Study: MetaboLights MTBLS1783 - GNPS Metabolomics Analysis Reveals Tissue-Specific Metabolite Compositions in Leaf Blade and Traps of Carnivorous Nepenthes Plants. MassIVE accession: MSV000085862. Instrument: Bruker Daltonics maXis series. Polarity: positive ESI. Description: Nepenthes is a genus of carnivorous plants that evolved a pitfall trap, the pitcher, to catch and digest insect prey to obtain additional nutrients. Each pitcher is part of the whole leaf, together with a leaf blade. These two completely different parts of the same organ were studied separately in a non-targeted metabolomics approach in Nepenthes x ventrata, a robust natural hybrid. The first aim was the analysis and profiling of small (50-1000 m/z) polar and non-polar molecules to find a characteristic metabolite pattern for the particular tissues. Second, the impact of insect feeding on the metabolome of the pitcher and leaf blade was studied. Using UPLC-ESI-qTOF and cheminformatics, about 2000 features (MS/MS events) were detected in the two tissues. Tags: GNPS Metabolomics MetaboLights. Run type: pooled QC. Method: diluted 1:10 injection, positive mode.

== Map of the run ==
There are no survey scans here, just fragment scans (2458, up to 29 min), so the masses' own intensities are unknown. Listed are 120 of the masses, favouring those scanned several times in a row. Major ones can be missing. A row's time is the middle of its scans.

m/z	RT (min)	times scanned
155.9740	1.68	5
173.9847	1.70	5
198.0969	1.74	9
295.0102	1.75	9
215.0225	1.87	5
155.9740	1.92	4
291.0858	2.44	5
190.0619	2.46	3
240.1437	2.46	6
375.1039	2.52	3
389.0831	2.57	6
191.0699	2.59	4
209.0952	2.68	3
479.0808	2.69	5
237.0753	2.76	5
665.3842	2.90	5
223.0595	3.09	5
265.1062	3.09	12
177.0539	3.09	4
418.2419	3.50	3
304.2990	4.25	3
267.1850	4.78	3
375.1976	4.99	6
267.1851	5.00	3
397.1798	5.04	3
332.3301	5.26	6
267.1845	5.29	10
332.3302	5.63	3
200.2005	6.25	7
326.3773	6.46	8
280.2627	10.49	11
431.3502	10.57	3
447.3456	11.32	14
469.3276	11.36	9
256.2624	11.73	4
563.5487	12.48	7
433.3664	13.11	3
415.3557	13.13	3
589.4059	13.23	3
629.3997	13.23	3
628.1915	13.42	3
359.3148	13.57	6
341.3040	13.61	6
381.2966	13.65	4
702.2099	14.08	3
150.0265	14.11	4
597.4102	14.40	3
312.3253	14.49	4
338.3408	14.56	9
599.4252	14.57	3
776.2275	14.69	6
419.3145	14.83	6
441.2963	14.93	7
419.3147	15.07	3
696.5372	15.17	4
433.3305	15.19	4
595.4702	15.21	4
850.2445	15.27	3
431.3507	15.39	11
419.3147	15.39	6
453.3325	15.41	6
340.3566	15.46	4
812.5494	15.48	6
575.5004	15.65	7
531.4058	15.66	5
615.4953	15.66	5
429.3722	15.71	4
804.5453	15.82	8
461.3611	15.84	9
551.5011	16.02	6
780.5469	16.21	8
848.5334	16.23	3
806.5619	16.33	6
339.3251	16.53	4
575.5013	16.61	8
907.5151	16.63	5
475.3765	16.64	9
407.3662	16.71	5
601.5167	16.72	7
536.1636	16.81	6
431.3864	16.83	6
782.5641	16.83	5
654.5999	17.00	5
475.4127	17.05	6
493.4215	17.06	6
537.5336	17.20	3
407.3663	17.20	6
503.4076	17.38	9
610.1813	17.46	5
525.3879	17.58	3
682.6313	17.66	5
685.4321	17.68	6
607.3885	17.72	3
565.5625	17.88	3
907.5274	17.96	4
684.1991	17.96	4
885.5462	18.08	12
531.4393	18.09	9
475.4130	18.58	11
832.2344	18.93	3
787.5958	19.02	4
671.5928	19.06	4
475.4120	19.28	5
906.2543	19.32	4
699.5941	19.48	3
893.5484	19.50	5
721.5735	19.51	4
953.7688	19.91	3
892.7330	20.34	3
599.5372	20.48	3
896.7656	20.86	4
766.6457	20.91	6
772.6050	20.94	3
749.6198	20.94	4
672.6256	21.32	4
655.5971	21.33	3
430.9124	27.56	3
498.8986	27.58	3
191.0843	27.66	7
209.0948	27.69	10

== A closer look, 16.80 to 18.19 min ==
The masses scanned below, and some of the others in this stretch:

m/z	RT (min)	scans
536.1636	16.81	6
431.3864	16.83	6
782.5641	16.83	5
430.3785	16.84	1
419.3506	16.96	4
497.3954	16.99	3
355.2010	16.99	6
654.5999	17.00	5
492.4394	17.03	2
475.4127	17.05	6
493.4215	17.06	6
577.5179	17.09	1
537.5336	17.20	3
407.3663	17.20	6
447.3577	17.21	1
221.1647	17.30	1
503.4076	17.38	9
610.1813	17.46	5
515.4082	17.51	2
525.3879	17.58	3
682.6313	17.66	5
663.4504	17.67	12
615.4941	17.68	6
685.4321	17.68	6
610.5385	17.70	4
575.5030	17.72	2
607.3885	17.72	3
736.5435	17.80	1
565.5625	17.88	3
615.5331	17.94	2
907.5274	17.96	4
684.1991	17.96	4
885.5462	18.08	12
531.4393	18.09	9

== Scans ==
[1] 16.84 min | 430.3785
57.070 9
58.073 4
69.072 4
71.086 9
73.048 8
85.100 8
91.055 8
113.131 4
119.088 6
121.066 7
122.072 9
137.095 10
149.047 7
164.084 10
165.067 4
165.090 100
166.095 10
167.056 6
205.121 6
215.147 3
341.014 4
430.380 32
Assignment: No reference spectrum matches. Tentative formulas, best first: C27H48N3O+ 0.26. Fragments with one fitting formula: 91.055 C7H7+, 85.100 C6H13+, 71.086 C5H11+, 57.070 C4H9+.

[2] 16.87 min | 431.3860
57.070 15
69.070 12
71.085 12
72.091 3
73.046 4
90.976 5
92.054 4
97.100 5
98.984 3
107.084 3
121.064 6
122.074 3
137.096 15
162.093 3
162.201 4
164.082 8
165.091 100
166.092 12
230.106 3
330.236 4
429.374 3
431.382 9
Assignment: Ion formula C29H51O2+; adduct and structure open.
Peaks: 165.091 C10H13O2+; 137.096 C9H13O+; 121.064 C8H9O+; 97.100 C7H13+; 71.085 C5H11+; 69.070 C5H9+; 57.070 C4H9+

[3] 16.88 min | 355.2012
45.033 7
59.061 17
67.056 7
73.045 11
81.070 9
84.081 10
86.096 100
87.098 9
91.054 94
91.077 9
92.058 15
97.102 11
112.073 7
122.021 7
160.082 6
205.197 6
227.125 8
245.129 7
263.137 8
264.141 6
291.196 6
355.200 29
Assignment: Ion formula C21H27N2O3+; adduct and structure open. This scan alone may not settle the call.
Peaks: 355.200 precursor; 263.137 C14H19N2O3+ loss of C7H8; 245.129 C14H17N2O2+; 91.054 C7H7+; 86.096 C5H12N+; 84.081 C5H10N+; 81.070 C6H9+; 59.061 C2H7N2+; 45.033 C2H5O+

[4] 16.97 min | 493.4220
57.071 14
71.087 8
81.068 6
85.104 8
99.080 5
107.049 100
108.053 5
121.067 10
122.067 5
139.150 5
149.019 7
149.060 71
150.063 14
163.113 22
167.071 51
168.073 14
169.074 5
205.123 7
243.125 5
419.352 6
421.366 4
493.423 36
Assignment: Tentative composition C31H57O4+. Another ion of the same compound would help confirm this.
Peaks: 493.423 precursor; 421.366 C27H49O3+ loss of C4H8O; 419.352 C27H47O3+ loss of C4H10O; 205.123 C13H17O2+; 167.071 C9H11O3+; 163.113 C11H15O+; 149.060 C9H9O2+; 107.049 C7H7O+; 99.080 C6H11O+; 57.071 C4H9+

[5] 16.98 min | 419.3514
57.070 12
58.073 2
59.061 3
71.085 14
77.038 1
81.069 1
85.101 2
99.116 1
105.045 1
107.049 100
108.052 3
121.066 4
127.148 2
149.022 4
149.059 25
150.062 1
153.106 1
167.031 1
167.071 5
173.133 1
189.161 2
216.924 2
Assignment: Ion C27H47O3+, likely [M+H]+ of C27H46O3; structure open. Likely class: Fatty Acyls.
Peaks: 149.059 C9H9O2+; 107.049 C7H7O+; 71.085 C5H11+; 57.070 C4H9+
Candidates for C27H46O3 [M+H]+, with the chance of each: octadecyl 3-(4-hydroxyphenyl)propanoate, CCCCCCCCCCCCCCCCCCOC(=O)CCc1ccc(O)cc1: 0.29; other: 0.71

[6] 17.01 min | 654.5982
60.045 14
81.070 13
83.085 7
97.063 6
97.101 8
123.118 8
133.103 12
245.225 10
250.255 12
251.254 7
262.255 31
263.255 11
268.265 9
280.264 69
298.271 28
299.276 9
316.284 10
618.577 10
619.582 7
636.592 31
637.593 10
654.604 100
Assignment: Ion C40H80NO5+, likely [M+H]+ of C40H79NO5; structure open. This scan alone may not settle the call.
Peaks: 654.604 precursor; 636.592 C40H78NO4+ loss of H2O; 316.284 C18H38NO3+; 280.264 C18H34NO+; 245.225 C18H29+; 97.101 C7H13+; 83.085 C6H11+; 81.070 C6H9+; 60.045 C2H6NO+

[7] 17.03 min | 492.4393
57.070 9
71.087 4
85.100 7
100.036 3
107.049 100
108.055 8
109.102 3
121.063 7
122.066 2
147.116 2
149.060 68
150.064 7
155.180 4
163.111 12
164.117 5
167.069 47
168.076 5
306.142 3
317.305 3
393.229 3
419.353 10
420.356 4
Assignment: Tentatively octadecyl 3-(3-tert-butyl-4-hydroxyphenyl)propanoate, CCCCCCCCCCCCCCCCCCOC(=O)CCc1ccc(O)c(C(C)(C)C)c1 or a related isomer (C31H54O3, [M+NH4]+). Likely class: Fatty Acyls.
Peaks: 419.353 C27H47O3+ loss of C4H11N; 167.069 C9H11O3+; 163.111 C11H15O+; 155.180 C11H23+; 149.060 C9H9O2+; 107.049 C7H7O+; 85.100 C6H13+; 57.070 C4H9+

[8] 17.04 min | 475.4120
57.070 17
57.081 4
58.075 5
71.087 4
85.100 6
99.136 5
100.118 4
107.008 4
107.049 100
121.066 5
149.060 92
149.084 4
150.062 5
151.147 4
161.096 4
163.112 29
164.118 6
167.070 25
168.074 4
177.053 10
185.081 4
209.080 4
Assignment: Comes out with scan 7, and the two masses fit one molecule, C31H54O3, as [M+NH4]+ there and [M+H]+ here. Tentatively octadecyl 3-(3-tert-butyl-4-hydroxyphenyl)propanoate, CCCCCCCCCCCCCCCCCCOC(=O)CCc1ccc(O)c(C(C)(C)C)c1 or a related isomer (C31H54O3, [M+H]+). Likely class: Fatty Acyls.
Peaks: 167.070 C9H11O3+; 163.112 C11H15O+; 161.096 C11H13O+; 151.147 C11H19+; 149.060 C9H9O2+; 121.066 C8H9O+; 107.049 C7H7O+; 57.070 C4H9+
Candidates for C31H54O3 [M+H]+, with the chance of each: octadecyl 3-(3-tert-butyl-4-hydroxyphenyl)propanoate, CCCCCCCCCCCCCCCCCCOC(=O)CCc1ccc(O)c(C(C)(C)C)c1: 0.40; tetradecyl 3-(3,5-ditert-butyl-4-hydroxyphenyl)propanoate, CCCCCCCCCCCCCCOC(=O)CCc1cc(C(C)(C)C)c(O)c(C(C)(C)C)c1: 0.04; other: 0.56

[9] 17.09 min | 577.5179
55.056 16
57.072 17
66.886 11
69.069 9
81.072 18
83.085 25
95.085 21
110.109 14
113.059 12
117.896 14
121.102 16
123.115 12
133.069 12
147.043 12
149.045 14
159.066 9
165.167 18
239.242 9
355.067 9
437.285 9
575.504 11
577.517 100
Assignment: Tentative composition C37H69O4+.

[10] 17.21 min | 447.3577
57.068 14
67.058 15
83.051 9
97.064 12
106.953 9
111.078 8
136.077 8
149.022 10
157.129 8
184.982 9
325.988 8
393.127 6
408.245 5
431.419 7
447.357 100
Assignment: Tentative composition C30H48NaO+. Another ion of the same compound would help confirm this.

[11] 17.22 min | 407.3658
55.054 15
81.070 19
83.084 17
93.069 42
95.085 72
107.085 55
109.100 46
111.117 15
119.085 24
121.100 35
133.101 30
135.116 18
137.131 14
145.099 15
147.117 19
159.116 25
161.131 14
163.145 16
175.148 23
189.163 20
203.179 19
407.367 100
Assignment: Ion formula C30H47+; adduct and structure open.
Peaks: 407.367 precursor; 203.179 C15H23+; 189.163 C14H21+; 175.148 C13H19+; 161.131 C12H17+; 159.116 C12H15+; 147.117 C11H15+; 137.131 C10H17+; 135.116 C10H15+; 133.101 C10H13+; 121.100 C9H13+; 119.085 C9H11+; 111.117 C8H15+; 109.100 C8H13+; 107.085 C8H11+; 95.085 C7H11+; 93.069 C7H9+; 81.070 C6H9+; 55.054 C4H7+

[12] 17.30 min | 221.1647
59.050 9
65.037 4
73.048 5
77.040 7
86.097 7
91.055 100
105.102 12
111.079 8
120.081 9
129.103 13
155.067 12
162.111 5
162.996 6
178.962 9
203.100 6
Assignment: Tentative composition C13H21N2O+. This scan alone may not settle the call.
Peaks: 129.103 C6H13N2O+ loss of C7H8; 120.081 C8H10N+; 105.102 C4H13N2O+; 91.055 C7H7+; 86.097 C5H12N+

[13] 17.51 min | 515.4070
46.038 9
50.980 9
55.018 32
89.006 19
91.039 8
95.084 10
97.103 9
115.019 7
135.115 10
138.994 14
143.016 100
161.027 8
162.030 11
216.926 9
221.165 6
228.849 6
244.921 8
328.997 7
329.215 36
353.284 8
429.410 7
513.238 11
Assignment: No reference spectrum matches. No formula scored well. Fragments with one fitting formula: 91.039 C3H7O3+, 55.018 C3H3O+.

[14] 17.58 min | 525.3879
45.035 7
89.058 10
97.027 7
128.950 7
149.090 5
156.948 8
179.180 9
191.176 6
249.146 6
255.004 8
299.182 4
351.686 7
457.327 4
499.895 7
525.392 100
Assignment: Ion formula C32H54NaO4+; adduct and structure open. Another ion of the same compound would help confirm this.

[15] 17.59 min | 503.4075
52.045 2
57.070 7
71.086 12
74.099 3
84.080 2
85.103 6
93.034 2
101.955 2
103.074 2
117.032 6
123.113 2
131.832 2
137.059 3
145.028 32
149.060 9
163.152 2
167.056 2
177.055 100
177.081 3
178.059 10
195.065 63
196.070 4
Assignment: Ion formula C32H55O4+; adduct and structure open. Likely class: Cinnamic acids and derivatives.
Peaks: 195.065 C10H11O4+; 177.055 C10H9O3+; 149.060 C9H9O2+; 145.028 C9H5O2+; 71.086 C5H11+; 57.070 C4H9+

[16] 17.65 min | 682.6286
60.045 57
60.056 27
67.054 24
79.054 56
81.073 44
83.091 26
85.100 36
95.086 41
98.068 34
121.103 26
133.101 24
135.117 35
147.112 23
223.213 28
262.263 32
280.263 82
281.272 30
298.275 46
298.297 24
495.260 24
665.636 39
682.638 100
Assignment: Tentative composition C42H84NO5+. This scan alone may not settle the call.

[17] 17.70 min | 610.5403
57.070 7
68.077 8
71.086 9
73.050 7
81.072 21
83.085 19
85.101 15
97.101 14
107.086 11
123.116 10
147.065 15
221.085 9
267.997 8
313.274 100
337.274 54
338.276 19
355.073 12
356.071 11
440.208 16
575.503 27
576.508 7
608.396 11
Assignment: Level 3: DG 16:0_18:2 | C37H68O5 | [M+NH4]+.
Peaks: 575.503 C37H67O4+ loss of H2O + NH3; 337.274 C21H37O3+; 313.274 C19H37O3+; 147.065 C6H11O4+; 123.116 C9H15+; 107.086 C8H11+; 97.101 C7H13+; 85.101 C6H13+; 83.085 C6H11+; 71.086 C5H11+; 57.070 C4H9+

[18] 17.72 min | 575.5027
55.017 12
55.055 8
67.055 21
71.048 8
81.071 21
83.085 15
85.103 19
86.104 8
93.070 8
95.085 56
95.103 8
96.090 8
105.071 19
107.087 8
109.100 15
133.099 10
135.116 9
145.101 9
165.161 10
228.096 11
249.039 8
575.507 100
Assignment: Tentative composition C37H67O4+. This scan alone may not settle the call.
Peaks: 575.507 precursor; 145.101 C11H13+; 135.116 C10H15+; 109.100 C8H13+; 105.071 C8H9+; 95.085 C7H11+; 93.070 C7H9+; 83.085 C6H11+; 71.048 C4H7O+; 67.055 C5H7+; 55.055 C4H7+; 55.017 C3H3O+

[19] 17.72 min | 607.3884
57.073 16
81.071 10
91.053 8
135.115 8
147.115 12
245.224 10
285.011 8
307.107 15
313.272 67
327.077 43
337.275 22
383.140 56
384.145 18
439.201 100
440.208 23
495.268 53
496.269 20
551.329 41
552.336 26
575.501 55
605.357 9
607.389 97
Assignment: Ion C38H56O4P+, likely [M+H]+ of C38H55O4P; structure open. Likely class: Organic phosphoric acids and derivatives. This scan alone may not settle the call.
Peaks: 607.389 precursor; 552.336 C34H49O4P+•; 551.329 C34H48O4P+ loss of C4H8; 495.268 C30H40O4P+; 440.208 C26H33O4P+•; 439.201 C26H32O4P+; 383.140 C22H24O4P+; 327.077 C18H16O4P+
Candidates for C38H55O4P [M+H]+, with the chance of each: CC(C)(C)c1ccc(OP(=O)(Oc2ccc(C(C)(C)C)cc2C(C)(C)C)Oc2ccc(C(C)(C)C)cc2C(C)(C)C)cc1 (in silico): 0.10; (2-tert-butylphenyl) bis(2,4-ditert-butylphenyl) phosphate, CC(C)(C)c1ccc(OP(=O)(Oc2ccccc2C(C)(C)C)Oc2ccc(C(C)(C)C)cc2C(C)(C)C)c(C(C)(C)C)c1: 0.03; other: 0.87

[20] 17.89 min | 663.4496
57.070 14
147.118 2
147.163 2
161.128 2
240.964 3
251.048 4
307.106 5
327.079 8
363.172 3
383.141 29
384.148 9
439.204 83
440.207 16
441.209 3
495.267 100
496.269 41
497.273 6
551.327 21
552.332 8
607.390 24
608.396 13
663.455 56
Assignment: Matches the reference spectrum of Tris(2,4-di-tert-butylphenyl)phosphate. Formula C42H63O4P, ion [M+H]+, structure CC(C)(C)c1ccc(OP(=O)(Oc2ccc(C(C)(C)C)cc2C(C)(C)C)Oc2ccc(C(C)(C)C)cc2C(C)(C)C)c(C(C)(C)C)c1. Class: Organic acids and derivatives / Organic phosphoric acids and derivatives.
Peaks: 663.455 precursor; 608.396 C38H57O4P+•; 607.390 C38H56O4P+ loss of C4H8; 551.327 C34H48O4P+; 495.267 C30H40O4P+; 439.204 C26H32O4P+; 383.141 C22H24O4P+

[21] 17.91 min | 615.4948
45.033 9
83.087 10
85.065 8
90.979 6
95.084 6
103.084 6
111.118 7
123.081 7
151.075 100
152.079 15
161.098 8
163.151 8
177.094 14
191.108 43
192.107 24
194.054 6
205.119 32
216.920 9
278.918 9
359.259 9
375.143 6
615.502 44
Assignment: This mass peaks at the same time as that of scan 17, and together they fit one molecule, C37H68O5, as [M+NH4]+ there and [M+Na]+ here. From this scan alone: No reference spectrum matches. No formula scored well. Fragments with one fitting formula: 85.065 C5H9O+, 45.033 C2H5O+.

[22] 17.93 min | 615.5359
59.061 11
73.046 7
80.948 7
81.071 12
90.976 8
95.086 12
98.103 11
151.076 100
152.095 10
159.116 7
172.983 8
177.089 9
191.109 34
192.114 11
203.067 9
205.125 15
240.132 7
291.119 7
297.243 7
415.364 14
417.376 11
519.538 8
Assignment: Tentative composition C40H71O4+. This scan alone may not settle the call.

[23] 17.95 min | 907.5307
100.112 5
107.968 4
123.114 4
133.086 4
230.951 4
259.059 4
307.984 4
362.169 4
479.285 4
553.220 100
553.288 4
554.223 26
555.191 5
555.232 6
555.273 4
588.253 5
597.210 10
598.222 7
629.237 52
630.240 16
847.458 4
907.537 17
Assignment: Tentative composition C55H72N4NaO6+. Likely class: Tetrapyrroles and derivatives.
Peaks: 907.537 precursor; 597.210 C34H30N4NaO5+; 588.253 C39H35NNaO3+; 100.112 C6H14N+
Candidates for C55H72N4O6 [M+Na]+, with the chance of each: Pheophytin-b, C=Cc1c(C)c2cc3nc(c4c5[nH]c(cc6nc(cc1[nH]2)C(C=O)=C6CC)c(C)c5C(=O)C4C(=O)OC)C(CCC(=O)OCC=C(C)CCCC(C)CCCC(C)CCCC(C)C)C3C: 0.23; C=CC1=C(C)C2=NC1=CC1=NC(=CC3=NC4=C(C5=NC(=C2)C(C)C5CC(O)C(=O)OCC=C(C)CCCC(C)CCCC(C)CCCC(C)C)C(C(=O)OC)C(=O)C4=C3C)C(CC)=C1C: 0.04; other: 0.73

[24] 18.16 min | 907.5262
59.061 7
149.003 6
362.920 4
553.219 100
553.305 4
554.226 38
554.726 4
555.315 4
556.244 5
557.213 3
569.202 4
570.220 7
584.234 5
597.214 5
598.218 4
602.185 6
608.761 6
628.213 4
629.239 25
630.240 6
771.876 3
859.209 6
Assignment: Tentative composition C55H72N4NaO6+. Likely class: Tetrapyrroles and derivatives.
Peaks: 569.202 C34H30N2NaO5+; 59.061 C2H7N2+
Candidates for C55H72N4O6 [M+Na]+, with the chance of each: Pheophytin-b, C=Cc1c(C)c2cc3nc(c4c5[nH]c(cc6nc(cc1[nH]2)C(C=O)=C6CC)c(C)c5C(=O)C4C(=O)OC)C(CCC(=O)OCC=C(C)CCCC(C)CCCC(C)CCCC(C)C)C3C: 0.17; C=Cc1c(C=O)c2cc3nc(c4c5[nH]c(cc6nc(cc1[nH]2)C(C)=C6CC)c(C)c5C(=O)C4C(=O)OC)C(CCC(=O)OCC=C(C)CCCC(C)CCCC(C)CCCC(C)C)C3C: 0.03; other: 0.80

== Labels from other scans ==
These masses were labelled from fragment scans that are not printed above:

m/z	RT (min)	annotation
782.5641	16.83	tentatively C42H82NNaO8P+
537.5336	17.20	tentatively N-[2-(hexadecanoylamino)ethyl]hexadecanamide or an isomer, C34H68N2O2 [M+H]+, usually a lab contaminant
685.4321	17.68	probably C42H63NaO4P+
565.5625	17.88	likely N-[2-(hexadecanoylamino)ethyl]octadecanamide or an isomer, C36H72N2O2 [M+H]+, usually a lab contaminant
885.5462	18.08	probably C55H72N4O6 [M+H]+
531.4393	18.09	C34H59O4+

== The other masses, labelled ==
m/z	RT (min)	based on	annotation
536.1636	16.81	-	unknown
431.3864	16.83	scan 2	C29H51O2+
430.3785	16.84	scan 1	unknown
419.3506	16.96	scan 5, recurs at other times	probably C27H46O3 [M+H]+ (perhaps background, or a peak's tail)
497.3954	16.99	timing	probably [M+Na]+ of the molecule that gives 475.4127 (C31H54O3), usually a lab contaminant
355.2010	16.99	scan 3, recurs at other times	probably C21H27N2O3+ (perhaps background, or a peak's tail)
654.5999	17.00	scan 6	probably C40H79NO5 [M+H]+
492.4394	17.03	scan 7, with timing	probably [M+NH4]+ of the molecule that gives 475.4127 (C31H54O3), usually a lab contaminant
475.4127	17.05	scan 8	tentatively octadecyl 3-(3-tert-butyl-4-hydroxyphenyl)propanoate or an isomer, C31H54O3 [M+H]+, usually a lab contaminant
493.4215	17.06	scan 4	tentatively C31H57O4+
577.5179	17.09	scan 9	tentatively C37H69O4+
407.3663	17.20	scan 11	C30H47+
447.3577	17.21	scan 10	tentatively C30H48NaO+
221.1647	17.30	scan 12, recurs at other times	tentatively C13H21N2O+ (perhaps background, or a peak's tail)
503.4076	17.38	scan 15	C32H55O4+
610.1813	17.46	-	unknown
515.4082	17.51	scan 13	unknown
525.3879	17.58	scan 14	probably C32H54NaO4+
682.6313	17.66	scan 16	tentatively C42H84NO5+
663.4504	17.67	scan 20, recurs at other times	putatively Tris(2,4-di-tert-butylphenyl)phosphate, C42H63O4P [M+H]+, usually a lab contaminant (perhaps background, or a peak's tail)
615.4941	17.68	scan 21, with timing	probably [M+Na]+ of the molecule that gives 610.5385 (DG 16:0_18:2)
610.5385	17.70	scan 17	DG 16:0_18:2, C37H68O5 [M+NH4]+
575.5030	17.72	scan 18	tentatively C37H67O4+
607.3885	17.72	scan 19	probably C38H55O4P [M+H]+
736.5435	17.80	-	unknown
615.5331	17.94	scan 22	tentatively C40H71O4+
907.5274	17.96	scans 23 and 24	tentatively C55H72N4NaO6+
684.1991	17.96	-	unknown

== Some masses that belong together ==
- At 17.05 min, 3 masses probably come from one molecule, tentatively octadecyl 3-(3-tert-butyl-4-hydroxyphenyl)propanoate or an isomer (C31H54O3), usually a lab contaminant: 475.4127 [M+H]+, 497.3954 [M+Na]+ and 492.4394 [M+NH4]+.
- At 17.70 min, 2 masses probably come from one molecule, DG 16:0_18:2 (C37H68O5): 610.5385 [M+NH4]+ and 615.4941 [M+Na]+.